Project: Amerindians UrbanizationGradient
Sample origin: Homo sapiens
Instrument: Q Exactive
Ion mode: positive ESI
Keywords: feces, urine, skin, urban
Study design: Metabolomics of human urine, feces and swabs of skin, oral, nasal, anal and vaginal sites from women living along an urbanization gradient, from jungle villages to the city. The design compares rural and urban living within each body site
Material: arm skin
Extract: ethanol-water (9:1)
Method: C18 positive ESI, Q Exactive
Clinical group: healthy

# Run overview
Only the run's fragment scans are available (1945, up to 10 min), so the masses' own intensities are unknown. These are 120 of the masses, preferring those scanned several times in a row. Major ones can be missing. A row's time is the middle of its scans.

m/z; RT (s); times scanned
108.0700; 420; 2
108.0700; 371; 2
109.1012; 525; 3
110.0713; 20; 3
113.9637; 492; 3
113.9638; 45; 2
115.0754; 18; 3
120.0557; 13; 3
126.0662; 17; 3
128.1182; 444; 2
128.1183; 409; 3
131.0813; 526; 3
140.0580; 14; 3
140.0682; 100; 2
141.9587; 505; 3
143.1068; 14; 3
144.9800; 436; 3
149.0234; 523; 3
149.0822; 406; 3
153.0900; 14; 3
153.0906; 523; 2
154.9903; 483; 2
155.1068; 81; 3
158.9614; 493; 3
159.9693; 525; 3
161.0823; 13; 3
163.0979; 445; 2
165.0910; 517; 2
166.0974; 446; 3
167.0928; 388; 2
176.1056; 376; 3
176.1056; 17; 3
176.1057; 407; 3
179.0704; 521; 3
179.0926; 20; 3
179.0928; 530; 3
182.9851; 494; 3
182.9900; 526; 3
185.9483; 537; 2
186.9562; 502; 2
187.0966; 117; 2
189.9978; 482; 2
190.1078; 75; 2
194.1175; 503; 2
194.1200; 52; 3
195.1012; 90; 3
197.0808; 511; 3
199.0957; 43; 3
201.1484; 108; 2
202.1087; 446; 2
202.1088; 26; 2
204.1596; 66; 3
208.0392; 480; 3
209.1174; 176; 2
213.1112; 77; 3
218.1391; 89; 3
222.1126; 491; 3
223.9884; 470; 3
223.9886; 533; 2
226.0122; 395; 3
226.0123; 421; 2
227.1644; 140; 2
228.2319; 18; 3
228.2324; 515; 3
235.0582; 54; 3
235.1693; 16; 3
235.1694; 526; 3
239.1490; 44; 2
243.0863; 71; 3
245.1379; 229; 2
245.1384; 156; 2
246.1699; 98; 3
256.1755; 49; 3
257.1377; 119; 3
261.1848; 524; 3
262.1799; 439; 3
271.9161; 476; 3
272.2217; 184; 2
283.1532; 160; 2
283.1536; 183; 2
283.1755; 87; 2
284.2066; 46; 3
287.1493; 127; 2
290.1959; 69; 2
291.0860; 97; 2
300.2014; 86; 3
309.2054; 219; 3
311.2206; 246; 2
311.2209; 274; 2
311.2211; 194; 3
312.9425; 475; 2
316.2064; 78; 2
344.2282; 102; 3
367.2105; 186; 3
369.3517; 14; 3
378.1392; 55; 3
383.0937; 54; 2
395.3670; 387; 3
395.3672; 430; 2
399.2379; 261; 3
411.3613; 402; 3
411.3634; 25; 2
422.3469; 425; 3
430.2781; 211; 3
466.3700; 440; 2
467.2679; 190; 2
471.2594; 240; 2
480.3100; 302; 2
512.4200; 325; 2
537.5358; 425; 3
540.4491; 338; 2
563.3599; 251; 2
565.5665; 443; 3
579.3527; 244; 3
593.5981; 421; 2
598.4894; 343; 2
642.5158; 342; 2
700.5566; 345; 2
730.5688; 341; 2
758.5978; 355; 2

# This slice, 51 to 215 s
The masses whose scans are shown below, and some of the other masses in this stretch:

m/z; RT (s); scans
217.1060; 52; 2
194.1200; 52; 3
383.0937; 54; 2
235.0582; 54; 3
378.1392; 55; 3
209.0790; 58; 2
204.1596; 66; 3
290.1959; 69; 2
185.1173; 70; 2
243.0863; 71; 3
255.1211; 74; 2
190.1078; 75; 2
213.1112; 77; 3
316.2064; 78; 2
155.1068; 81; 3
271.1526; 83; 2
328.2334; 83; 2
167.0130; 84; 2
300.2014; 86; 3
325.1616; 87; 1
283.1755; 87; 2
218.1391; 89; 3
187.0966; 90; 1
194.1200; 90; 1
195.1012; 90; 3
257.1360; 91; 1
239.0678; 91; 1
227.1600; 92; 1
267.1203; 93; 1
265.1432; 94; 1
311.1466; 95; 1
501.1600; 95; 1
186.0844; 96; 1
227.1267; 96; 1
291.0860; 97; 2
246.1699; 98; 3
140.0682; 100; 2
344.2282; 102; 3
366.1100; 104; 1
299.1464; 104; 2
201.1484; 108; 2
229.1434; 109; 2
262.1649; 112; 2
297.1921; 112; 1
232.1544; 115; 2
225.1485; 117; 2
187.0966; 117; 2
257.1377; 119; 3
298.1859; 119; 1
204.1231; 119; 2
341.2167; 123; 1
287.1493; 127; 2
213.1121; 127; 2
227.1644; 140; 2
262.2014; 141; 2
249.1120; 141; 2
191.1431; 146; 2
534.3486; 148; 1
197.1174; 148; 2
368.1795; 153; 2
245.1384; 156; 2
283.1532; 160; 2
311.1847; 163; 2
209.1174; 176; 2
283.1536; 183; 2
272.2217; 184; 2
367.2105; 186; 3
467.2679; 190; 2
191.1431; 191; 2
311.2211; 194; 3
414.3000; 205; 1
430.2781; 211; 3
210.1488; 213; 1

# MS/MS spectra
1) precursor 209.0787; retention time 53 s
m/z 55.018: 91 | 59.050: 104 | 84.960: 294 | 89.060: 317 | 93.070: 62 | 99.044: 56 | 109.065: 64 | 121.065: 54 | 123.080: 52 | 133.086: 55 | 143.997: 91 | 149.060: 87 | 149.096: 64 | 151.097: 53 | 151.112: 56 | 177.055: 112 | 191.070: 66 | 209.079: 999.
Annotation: C9H14NaO4+; most likely C9H14O4 as [M+Na]+. No structure assigned. This ion alone may not settle the call. Confidence 0.91.
Peaks: m/z 55.018 C3H3O+; m/z 59.050 C3H7O+; m/z 89.060 C4H9O2+; m/z 93.070 C7H9+; m/z 99.044 C5H7O2+; m/z 109.065 C7H9O+; m/z 121.065 C8H9O+; m/z 133.086 C6H13O3+ (loss of C3HNaO); m/z 149.060 C9H9O2+; m/z 209.079 precursor

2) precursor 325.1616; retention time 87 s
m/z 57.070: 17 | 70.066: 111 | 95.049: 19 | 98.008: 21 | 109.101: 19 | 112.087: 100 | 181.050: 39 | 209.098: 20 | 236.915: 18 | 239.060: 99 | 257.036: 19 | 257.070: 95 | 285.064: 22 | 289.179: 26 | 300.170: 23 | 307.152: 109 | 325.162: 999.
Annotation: Precursor loses H2O to 307.152. By mass alone: 109.101 C8H13+, 95.049 C6H7O+, 70.066 C4H8N+, 57.070 C4H9+. Commonly read as 70.066 (proline immonium), though other structures fit. No confident formula. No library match.

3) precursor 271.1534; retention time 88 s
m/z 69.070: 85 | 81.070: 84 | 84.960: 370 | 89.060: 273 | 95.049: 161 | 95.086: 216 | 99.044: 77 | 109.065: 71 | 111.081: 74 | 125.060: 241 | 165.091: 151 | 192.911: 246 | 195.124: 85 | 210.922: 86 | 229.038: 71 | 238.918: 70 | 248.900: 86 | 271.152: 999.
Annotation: By mass alone: 111.081 C7H11O+, 109.065 C7H9O+, 95.086 C7H11+, 89.060 C4H9O2+, 81.070 C6H9+, 69.070 C5H9+. Commonly read as 89.060 (polyethylene glycol unit), though other structures fit. No confident formula. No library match.

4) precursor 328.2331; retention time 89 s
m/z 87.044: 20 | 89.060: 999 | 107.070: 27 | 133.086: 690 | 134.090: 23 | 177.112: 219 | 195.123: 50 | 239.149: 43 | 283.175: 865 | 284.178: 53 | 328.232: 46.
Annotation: [M+NH4]+ of C14H30O7; best candidate, uncertain: CCOCCOCCOCCOCCOCCOCCO. Confidence 0.63. Likely class: Organooxygen compounds.
Peaks: m/z 89.060 C4H9O2+; m/z 133.086 C6H13O3+; m/z 177.112 C8H17O4+; m/z 195.123 C8H19O5+; m/z 239.149 C10H23O6+ (loss of C4H11NO); m/z 283.175 C12H27O7+ (loss of C2H7N); m/z 328.232 precursor
Candidates for C14H30O7 [M+NH4]+, with the chance of each: CCOCCOCCOCCOCCOCCOCCO (0.63); other (0.37)

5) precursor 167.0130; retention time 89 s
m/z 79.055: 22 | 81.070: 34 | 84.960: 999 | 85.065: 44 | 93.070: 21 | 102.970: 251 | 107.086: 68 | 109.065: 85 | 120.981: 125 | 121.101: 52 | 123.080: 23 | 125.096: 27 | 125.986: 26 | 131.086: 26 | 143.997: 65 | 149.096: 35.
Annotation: Reads as inorganic or metal-containing ion. Confidence 0.80.

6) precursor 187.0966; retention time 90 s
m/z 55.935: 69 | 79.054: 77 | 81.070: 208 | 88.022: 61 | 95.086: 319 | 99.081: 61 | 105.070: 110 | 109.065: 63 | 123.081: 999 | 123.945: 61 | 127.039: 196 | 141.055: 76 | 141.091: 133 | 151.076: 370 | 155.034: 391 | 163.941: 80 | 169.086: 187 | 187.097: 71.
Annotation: C9H15O4+; most likely C9H14O4 as [M+H]+. No structure assigned. Confidence 0.89.
Peaks: m/z 79.054 C6H7+; m/z 81.070 C6H9+; m/z 95.086 C7H11+ (loss of C2H4O4); m/z 99.081 C6H11O+ (loss of C3H4O3); m/z 105.070 C8H9+; m/z 109.065 C7H9O+ (loss of C2H6O3); m/z 127.039 C6H7O3+ (loss of C3H8O); m/z 141.055 C7H9O3+ (loss of C2H6O); m/z 141.091 C8H13O2+ (loss of CH2O2); m/z 151.076 C9H11O2+ (loss of 2 H2O); m/z 169.086 C9H13O3+ (loss of H2O); m/z 187.097 precursor

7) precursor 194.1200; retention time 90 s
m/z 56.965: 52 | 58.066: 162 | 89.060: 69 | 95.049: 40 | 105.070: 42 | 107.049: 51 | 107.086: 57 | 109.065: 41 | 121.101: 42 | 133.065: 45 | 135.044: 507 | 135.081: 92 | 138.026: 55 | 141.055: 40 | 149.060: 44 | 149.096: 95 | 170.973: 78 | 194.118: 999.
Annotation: By mass alone: 89.060 C4H9O2+, 58.066 C3H8N+. No confident formula. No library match.

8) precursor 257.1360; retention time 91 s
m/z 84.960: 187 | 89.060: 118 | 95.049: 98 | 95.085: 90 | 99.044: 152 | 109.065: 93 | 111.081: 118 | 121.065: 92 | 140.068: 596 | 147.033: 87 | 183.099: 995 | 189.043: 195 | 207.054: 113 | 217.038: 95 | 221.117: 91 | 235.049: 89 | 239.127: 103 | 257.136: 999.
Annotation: Precursor loses H2O to 239.127. By mass alone: 95.085 C7H11+, 89.060 C4H9O2+. No confident formula. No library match.

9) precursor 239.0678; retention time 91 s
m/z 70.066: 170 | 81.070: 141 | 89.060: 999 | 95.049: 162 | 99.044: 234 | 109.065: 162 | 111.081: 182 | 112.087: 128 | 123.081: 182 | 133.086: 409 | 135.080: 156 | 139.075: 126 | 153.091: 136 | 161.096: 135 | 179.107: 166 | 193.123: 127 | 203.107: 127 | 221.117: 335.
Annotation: By mass alone: 133.086 C6H13O3+, 109.065 C7H9O+, 89.060 C4H9O2+, 81.070 C6H9+, 70.066 C4H8N+. Commonly read as 133.086 (polyethylene glycol unit), 89.060 (polyethylene glycol unit), 70.066 (proline immonium), though other structures fit. No confident formula. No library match.

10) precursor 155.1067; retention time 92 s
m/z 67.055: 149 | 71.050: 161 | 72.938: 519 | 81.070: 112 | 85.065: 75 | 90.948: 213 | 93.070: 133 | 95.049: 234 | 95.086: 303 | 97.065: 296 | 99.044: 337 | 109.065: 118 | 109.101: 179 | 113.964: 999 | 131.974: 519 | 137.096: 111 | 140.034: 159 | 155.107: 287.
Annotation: The ion is C9H15O2+. May be an in-source fragment.

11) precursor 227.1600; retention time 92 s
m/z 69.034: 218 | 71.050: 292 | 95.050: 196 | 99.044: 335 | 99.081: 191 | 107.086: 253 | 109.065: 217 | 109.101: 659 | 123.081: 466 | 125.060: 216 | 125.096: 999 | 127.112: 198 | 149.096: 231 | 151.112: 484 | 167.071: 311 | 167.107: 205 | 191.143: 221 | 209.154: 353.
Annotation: No confident formula. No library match.

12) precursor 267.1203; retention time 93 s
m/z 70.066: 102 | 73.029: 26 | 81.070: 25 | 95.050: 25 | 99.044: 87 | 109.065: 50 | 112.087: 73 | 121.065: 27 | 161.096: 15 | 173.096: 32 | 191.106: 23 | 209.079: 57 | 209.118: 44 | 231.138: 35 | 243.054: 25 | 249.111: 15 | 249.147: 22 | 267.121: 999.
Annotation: By mass alone: 95.050 C6H7O+, 81.070 C6H9+, 73.029 C3H5O2+, 70.066 C4H8N+. Commonly read as 70.066 (proline immonium), though other structures fit. No confident formula. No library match.

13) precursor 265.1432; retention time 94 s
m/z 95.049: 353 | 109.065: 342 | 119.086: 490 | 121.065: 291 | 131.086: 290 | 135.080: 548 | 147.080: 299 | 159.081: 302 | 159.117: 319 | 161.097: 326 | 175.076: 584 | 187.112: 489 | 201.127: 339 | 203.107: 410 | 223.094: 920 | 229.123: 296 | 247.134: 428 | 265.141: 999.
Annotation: Precursor loses H2O to 247.134, 2 H2O to 229.123, CH2O2 + H2O to 201.127, C6H10O4 to 119.086. By mass alone: 159.117 C12H15+, 131.086 C10H11+, 119.086 C9H11+, 109.065 C7H9O+, 95.049 C6H7O+. No confident formula. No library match.

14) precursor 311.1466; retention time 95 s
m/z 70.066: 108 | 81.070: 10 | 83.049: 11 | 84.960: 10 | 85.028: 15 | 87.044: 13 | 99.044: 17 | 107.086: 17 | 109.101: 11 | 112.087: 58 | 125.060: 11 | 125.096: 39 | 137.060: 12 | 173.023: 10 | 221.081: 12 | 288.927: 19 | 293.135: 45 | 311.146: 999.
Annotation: Precursor loses H2O to 293.135. Formula candidates: C12H19N6O4+ 0.78. The first would be C12H18N6O4 as [M+H]+. Under C12H19N6O4+: assigned ions: 293.135 C12H17N6O3+, 137.060 C8H9O2+, 125.060 C7H9O2+, 112.087 C5H10N3+, 109.101 C8H13+, 107.086 C8H11+, 99.044 C5H7O2+, 87.044 C4H7O2+, 85.028 C4H5O2+, 83.049 C5H7O+, 81.070 C6H9+, 70.066 C4H8N+. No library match.

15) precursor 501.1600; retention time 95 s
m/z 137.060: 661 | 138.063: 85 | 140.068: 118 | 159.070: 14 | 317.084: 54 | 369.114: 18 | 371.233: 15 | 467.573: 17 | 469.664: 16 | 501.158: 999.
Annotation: Tentatively Kelampayoside A, COc1cc(OC2OC(COC3OCC(O)(CO)C3O)C(O)C(O)C2O)cc(OC)c1OC or a related isomer (C20H30O13, [M+Na]+). Confidence 0.66.
Peaks: m/z 137.060 C8H9O2+; m/z 317.084 C11H18NaO9+; m/z 501.158 precursor
Candidates for C20H30O13 [M+Na]+, with the chance of each: Kelampayoside A, COc1cc(OC2OC(COC3OCC(O)(CO)C3O)C(O)C(O)C2O)cc(OC)c1OC (0.14); COc1cc(OC2OC(COC3OCC(O)C(O)C3O)C(O)C(O)C2O)cc(OC)c1OC (0.04); other (0.82)

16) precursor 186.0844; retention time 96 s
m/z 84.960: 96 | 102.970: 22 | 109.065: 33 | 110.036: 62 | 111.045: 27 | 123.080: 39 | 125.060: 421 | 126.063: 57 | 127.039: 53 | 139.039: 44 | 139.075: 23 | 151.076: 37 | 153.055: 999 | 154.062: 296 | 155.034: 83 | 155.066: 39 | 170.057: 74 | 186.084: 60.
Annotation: [M+H]+ of C9H12O4; probably 3,4,5-Trimethoxyphenol, COc1cc(O)cc(OC)c1OC or a near isomer. Confidence 0.73. Likely class: Phenols. The selected precursor is its M+1 isotope peak.

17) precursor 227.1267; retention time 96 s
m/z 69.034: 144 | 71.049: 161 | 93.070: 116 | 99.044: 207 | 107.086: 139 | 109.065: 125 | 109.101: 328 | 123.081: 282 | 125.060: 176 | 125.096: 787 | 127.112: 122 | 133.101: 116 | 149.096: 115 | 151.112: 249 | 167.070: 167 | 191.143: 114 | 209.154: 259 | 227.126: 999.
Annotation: Formula candidates: C12H19O4+ 0.76. Under C12H19O4+: peaks explained: 167.070 C9H11O3+, 151.112 C10H15O+, 149.096 C10H13O+, 133.101 C10H13+, 127.112 C8H15O+, 125.060 C7H9O2+, 109.101 C8H13+, 109.065 C7H9O+, 107.086 C8H11+, 99.044 C5H7O2+, 93.070 C7H9+, 71.049 C4H7O+, 69.034 C4H5O+. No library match.

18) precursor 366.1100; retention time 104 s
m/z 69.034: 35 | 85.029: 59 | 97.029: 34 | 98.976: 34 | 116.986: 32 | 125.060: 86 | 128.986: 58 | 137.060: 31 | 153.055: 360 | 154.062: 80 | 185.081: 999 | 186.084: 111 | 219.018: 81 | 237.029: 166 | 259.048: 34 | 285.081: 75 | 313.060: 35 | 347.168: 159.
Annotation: By mass alone: 153.055 C8H9O3+, 85.029 C4H5O2+. No confident formula. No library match.

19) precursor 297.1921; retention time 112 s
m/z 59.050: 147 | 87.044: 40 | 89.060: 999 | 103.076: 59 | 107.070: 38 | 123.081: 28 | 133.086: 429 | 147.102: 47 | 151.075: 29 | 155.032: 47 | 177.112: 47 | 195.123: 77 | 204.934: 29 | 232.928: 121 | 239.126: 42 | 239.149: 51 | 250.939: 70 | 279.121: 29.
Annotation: The ion is C13H29O7+. Confidence 1.00. Likely class: Organooxygen compounds.
Peaks: m/z 59.050 C3H7O+; m/z 89.060 C4H9O2+; m/z 103.076 C5H11O2+; m/z 133.086 C6H13O3+; m/z 147.102 C7H15O3+; m/z 177.112 C8H17O4+; m/z 195.123 C8H19O5+; m/z 239.149 C10H23O6+ (loss of C3H6O)

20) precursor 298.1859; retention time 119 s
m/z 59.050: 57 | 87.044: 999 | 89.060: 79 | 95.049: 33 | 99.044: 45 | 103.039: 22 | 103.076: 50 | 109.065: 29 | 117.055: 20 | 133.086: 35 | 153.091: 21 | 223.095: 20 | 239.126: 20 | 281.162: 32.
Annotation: C12H28NO7+; most likely C12H24O7 as [M+NH4]+. No structure assigned. Confidence 0.96.
Peaks: m/z 59.050 C3H7O+; m/z 87.044 C4H7O2+; m/z 89.060 C4H9O2+; m/z 99.044 C5H7O2+; m/z 103.076 C5H11O2+

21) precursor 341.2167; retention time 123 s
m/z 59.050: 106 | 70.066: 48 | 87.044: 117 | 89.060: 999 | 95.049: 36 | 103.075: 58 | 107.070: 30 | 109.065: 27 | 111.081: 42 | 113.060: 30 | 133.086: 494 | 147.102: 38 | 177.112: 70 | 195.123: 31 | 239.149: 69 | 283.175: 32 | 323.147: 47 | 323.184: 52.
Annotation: The ion is C15H33O8+. Confidence 0.99. Likely class: Organooxygen compounds.
Peaks: m/z 59.050 C3H7O+; m/z 87.044 C4H7O2+; m/z 89.060 C4H9O2+; m/z 103.075 C5H11O2+; m/z 111.081 C7H11O+; m/z 133.086 C6H13O3+; m/z 177.112 C8H17O4+; m/z 239.149 C10H23O6+

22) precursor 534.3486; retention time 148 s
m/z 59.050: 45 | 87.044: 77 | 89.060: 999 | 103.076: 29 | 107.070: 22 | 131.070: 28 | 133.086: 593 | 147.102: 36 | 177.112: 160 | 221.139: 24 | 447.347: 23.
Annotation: C23H52NO12+; most likely C23H48O12 as [M+NH4]+. No structure assigned. Confidence 0.99. Likely class: Organooxygen compounds.
Peaks: m/z 59.050 C3H7O+; m/z 87.044 C4H7O2+; m/z 89.060 C4H9O2+; m/z 133.086 C6H13O3+; m/z 177.112 C8H17O4+

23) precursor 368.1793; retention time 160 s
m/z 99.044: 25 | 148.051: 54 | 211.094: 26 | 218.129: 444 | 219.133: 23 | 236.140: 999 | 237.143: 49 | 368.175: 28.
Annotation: C17H26N3O6+; most likely C17H25N3O6 as [M+H]+. No structure assigned. Confidence 0.93. Likely class: Pyrimidine nucleosides.
Peaks: m/z 148.051 C7H6N3O+; m/z 218.129 C12H16N3O+; m/z 236.140 C12H18N3O2+
Candidates for C17H25N3O6 [M+H]+, with the chance of each: CCCCCC(O)c1cnc2ccn(C3OC(CO)C(O)C3O)c(=O)n12 (in silico) (0.15); other (0.85)

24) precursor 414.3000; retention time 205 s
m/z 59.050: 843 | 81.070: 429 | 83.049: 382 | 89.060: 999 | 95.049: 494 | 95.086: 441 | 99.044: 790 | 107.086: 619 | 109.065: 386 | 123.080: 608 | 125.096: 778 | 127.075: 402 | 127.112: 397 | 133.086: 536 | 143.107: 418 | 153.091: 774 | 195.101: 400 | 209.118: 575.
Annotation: Ion formula probably C26H40NO3+. Confidence 0.65.
Peaks: m/z 59.050 C3H7O+; m/z 81.070 C6H9+; m/z 83.049 C5H7O+; m/z 95.049 C6H7O+; m/z 95.086 C7H11+; m/z 99.044 C5H7O2+; m/z 107.086 C8H11+; m/z 109.065 C7H9O+; m/z 127.075 C7H11O2+; m/z 127.112 C8H15O+; m/z 143.107 C8H15O2+; m/z 153.091 C9H13O2+; m/z 195.101 C11H15O3+; m/z 209.118 C12H17O3+

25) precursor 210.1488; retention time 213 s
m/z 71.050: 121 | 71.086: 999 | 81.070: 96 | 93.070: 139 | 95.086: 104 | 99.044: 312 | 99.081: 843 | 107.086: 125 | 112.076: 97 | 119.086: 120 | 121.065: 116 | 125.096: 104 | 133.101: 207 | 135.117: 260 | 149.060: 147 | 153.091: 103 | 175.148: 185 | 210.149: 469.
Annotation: The ion is C12H20NO2+. Confidence 0.94.
Peaks: m/z 71.050 C4H7O+; m/z 71.086 C5H11+; m/z 81.070 C6H9+; m/z 93.070 C7H9+; m/z 95.086 C7H11+; m/z 99.044 C5H7O2+; m/z 99.081 C6H11O+; m/z 107.086 C8H11+; m/z 112.076 C6H10NO+ (loss of C6H10O); m/z 119.086 C9H11+ (loss of C3H9NO2); m/z 121.065 C8H9O+ (loss of C4H11NO); m/z 133.101 C10H13+ (loss of C2H7NO2); m/z 135.117 C10H15+ (loss of C2H5NO2); m/z 153.091 C9H13O2+ (loss of C3H7N); m/z 210.149 precursor

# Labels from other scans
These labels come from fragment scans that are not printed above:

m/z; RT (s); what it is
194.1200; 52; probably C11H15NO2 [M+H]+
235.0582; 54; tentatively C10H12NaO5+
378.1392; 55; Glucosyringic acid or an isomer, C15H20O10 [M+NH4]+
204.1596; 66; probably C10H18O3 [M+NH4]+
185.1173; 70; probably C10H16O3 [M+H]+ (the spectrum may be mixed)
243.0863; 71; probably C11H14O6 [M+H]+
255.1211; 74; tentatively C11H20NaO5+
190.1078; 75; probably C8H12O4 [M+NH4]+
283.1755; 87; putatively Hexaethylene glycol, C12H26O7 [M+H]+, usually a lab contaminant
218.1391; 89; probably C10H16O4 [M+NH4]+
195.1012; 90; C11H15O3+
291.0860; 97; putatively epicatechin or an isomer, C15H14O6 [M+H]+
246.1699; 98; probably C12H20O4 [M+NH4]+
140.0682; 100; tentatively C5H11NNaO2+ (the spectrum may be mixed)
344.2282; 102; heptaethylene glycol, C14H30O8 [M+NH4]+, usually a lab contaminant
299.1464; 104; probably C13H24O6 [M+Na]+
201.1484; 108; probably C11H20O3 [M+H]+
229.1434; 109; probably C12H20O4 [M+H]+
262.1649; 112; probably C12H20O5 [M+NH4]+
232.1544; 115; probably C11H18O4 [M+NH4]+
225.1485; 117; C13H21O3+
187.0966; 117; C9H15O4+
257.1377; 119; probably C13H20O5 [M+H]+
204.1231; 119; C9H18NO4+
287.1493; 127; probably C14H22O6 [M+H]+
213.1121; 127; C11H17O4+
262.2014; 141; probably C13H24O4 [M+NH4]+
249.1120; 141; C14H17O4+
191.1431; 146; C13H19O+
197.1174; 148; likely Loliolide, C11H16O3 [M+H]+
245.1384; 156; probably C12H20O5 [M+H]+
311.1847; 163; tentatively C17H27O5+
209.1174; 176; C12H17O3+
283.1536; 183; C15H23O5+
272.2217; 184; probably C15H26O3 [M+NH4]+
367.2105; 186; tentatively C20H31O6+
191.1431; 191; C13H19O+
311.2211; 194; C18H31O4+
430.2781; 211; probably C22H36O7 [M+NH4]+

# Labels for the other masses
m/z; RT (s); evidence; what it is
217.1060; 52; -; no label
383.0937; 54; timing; probably [M+Na]+ of the molecule that gives 378.1392 (Glucosyringic acid or an isomer)
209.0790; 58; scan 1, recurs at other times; probably C9H14O4 [M+Na]+ (perhaps background, or a peak's tail)
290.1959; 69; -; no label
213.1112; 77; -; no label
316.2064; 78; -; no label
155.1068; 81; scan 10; probably C9H15O2+
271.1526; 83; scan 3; no label
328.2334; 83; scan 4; tentatively CCOCCOCCOCCOCCOCCOCCO, C14H30O7 [M+NH4]+, usually a lab contaminant
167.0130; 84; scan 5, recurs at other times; probably an inorganic or metal-containing ion (perhaps background, or a peak's tail)
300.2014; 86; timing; probably [M+NH4]+ of the molecule that gives 283.1755 (putatively Hexaethylene glycol), usually a lab contaminant
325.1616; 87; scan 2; no label
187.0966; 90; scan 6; probably C9H14O4 [M+H]+
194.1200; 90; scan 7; no label
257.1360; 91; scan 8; no label
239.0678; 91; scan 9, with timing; probably [M+K]+ of the molecule that gives 218.1391 (C10H16O4)
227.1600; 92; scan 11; no label
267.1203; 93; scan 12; no label
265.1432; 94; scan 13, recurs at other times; no label (perhaps background, or a peak's tail)
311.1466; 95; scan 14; no label
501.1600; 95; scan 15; tentatively Kelampayoside A or an isomer, C20H30O13 [M+Na]+
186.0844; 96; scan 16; perhaps an isotope peak of C9H13O4+
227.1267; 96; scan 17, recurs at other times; no label (perhaps background, or a peak's tail)
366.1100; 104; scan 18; no label
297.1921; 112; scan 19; C13H29O7+
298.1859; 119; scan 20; probably C12H24O7 [M+NH4]+
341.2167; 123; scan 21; C15H33O8+
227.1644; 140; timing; probably [M+H-H2O]+ of the molecule that gives 262.2014 (C13H24O4)
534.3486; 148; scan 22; probably C23H48O12 [M+NH4]+, in a PEG-type series, so probably a contaminant
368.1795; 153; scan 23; probably C17H25N3O6 [M+H]+
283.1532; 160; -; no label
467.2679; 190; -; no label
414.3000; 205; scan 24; tentatively C26H40NO3+
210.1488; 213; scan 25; C12H20NO2+

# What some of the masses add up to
- At 55 s, 2 masses probably come from one molecule, Glucosyringic acid or an isomer (C15H20O10): 378.1392 [M+NH4]+ and 383.0937 [M+Na]+.
- At 87 s, 2 masses probably come from one molecule, putatively Hexaethylene glycol (C12H26O7), usually a lab contaminant: 283.1755 [M+H]+ and 300.2014 [M+NH4]+.
- At 89 s, 2 masses probably come from one molecule, C10H16O4: 218.1391 [M+NH4]+ and 239.0678 [M+K]+.
- At 141 s, 2 masses probably come from one molecule, C13H24O4: 262.2014 [M+NH4]+ and 227.1644 [M+H-H2O]+.